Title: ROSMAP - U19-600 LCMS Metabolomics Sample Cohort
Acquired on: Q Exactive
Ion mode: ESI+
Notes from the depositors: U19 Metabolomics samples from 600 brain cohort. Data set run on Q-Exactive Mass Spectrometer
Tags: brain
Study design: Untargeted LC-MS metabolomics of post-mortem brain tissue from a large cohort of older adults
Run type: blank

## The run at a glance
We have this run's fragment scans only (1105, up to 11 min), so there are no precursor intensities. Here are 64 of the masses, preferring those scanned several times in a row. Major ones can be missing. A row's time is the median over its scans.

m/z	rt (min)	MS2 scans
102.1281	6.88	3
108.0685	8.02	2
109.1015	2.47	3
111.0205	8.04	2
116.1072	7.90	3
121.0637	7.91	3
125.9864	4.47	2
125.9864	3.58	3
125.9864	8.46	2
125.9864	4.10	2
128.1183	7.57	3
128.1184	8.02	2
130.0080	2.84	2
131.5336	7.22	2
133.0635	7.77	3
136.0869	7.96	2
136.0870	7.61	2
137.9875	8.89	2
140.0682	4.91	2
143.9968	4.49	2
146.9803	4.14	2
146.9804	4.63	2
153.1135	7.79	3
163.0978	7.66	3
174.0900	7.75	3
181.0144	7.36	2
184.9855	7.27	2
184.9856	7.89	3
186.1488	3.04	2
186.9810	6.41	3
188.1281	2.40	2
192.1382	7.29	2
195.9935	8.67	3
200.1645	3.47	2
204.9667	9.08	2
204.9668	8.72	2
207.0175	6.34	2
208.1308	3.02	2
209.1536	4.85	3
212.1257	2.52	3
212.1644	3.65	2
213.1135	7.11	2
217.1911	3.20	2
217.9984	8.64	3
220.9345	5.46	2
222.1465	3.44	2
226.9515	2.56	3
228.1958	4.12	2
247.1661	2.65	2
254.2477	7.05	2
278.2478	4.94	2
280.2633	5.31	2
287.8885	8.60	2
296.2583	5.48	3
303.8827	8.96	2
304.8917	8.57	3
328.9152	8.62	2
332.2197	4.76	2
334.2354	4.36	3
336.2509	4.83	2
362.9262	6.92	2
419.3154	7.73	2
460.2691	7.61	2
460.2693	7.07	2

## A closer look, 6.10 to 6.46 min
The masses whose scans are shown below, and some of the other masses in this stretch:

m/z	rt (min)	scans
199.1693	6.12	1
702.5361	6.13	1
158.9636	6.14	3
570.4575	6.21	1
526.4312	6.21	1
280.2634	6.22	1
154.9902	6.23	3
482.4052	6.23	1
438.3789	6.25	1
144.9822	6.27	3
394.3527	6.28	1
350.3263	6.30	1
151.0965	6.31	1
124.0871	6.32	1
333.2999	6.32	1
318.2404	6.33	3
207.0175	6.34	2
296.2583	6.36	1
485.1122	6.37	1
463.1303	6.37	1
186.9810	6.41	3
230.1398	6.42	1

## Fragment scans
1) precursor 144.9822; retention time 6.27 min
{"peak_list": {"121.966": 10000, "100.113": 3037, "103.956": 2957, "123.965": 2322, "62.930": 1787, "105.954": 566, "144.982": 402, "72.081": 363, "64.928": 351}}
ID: Likely inorganic or metal-containing ion.

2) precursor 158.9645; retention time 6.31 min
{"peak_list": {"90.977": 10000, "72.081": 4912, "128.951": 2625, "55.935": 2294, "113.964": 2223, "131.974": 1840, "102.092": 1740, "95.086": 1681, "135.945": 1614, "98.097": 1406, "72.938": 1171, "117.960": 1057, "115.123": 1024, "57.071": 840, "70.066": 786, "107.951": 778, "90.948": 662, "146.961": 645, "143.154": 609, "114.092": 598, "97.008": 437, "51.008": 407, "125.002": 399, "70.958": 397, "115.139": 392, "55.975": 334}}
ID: Likely salt cluster ion. A better scan would help confirm this.

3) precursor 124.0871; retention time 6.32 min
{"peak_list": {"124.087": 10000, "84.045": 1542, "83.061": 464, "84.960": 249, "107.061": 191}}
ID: Tentative composition C6H10N3+.

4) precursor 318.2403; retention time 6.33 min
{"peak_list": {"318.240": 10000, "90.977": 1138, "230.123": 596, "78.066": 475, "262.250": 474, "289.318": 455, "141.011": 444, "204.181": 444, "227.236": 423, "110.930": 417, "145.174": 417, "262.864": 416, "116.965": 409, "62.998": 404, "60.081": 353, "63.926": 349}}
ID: The ion is C18H33NNaO2+. Another ion of the same compound would help confirm this.

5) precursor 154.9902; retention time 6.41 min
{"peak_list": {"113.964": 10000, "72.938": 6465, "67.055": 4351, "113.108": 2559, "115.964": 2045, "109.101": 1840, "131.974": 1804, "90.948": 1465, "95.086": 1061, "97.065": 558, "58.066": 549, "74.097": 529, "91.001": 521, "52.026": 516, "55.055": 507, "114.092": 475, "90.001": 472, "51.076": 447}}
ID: Probably not a sample metabolite as such: iron adduct ion, FeC4H7N2O+.

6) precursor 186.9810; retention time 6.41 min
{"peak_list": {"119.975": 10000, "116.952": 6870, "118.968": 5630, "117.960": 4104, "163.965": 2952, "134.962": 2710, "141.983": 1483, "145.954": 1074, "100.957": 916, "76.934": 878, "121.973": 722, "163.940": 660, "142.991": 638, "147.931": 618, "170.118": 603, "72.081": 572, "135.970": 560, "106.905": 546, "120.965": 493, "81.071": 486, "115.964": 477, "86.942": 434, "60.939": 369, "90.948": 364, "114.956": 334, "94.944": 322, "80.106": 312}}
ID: Likely inorganic or metal-containing ion.

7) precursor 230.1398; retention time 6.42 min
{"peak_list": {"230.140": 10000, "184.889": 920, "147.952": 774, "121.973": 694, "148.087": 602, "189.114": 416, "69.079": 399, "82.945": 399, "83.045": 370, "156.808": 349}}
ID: Tentative composition C12H16N5+. A better scan would help confirm this.

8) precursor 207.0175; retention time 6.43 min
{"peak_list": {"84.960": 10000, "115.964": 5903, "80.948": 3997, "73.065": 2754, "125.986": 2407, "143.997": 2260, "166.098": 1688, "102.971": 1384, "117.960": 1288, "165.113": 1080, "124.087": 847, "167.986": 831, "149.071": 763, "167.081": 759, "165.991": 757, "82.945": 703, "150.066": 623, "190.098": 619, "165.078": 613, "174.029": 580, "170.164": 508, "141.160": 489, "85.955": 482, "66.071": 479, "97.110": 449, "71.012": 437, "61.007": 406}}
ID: Likely inorganic or metal-containing ion.

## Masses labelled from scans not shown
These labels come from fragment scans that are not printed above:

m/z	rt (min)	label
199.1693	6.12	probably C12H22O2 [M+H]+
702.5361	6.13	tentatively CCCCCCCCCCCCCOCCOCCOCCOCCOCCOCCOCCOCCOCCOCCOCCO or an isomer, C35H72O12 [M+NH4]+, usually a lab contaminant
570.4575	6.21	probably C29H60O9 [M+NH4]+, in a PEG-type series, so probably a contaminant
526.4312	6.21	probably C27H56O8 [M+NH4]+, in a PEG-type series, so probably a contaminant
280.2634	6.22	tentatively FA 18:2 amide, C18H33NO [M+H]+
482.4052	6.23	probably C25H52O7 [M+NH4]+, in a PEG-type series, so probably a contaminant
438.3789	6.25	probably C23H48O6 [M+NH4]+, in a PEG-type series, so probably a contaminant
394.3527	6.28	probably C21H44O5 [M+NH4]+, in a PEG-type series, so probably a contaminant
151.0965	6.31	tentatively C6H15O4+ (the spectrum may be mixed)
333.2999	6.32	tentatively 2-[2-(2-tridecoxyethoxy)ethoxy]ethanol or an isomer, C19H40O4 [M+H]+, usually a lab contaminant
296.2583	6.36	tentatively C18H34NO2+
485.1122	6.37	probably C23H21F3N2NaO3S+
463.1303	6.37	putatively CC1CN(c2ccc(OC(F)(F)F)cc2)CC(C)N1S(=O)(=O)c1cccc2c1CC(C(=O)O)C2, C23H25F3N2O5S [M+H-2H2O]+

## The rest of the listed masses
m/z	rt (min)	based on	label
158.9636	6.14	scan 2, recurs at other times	probably a salt cluster ion (perhaps background, or a peak's tail)
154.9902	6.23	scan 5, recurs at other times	probably an iron adduct ion (perhaps background, or a peak's tail)
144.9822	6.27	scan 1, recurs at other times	probably an inorganic or metal-containing ion (perhaps background, or a peak's tail)
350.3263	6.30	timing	probably [M+NH4]+ of the molecule that gives 333.2999 (tentatively 2-[2-(2-tridecoxyethoxy)ethoxy]ethanol or an isomer), usually a lab contaminant
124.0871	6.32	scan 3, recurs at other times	tentatively C6H10N3+ (perhaps background, or a peak's tail)
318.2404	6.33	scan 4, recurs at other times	probably C18H33NNaO2+ (perhaps background, or a peak's tail)
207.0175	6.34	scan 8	probably an inorganic or metal-containing ion
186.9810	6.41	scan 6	probably an inorganic or metal-containing ion
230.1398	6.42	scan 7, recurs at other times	tentatively C12H16N5+ (perhaps background, or a peak's tail)

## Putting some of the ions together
- At 6.32 min, 2 masses probably come from one molecule, tentatively 2-[2-(2-tridecoxyethoxy)ethoxy]ethanol or an isomer (C19H40O4), usually a lab contaminant: 333.2999 [M+H]+ and 350.3263 [M+NH4]+.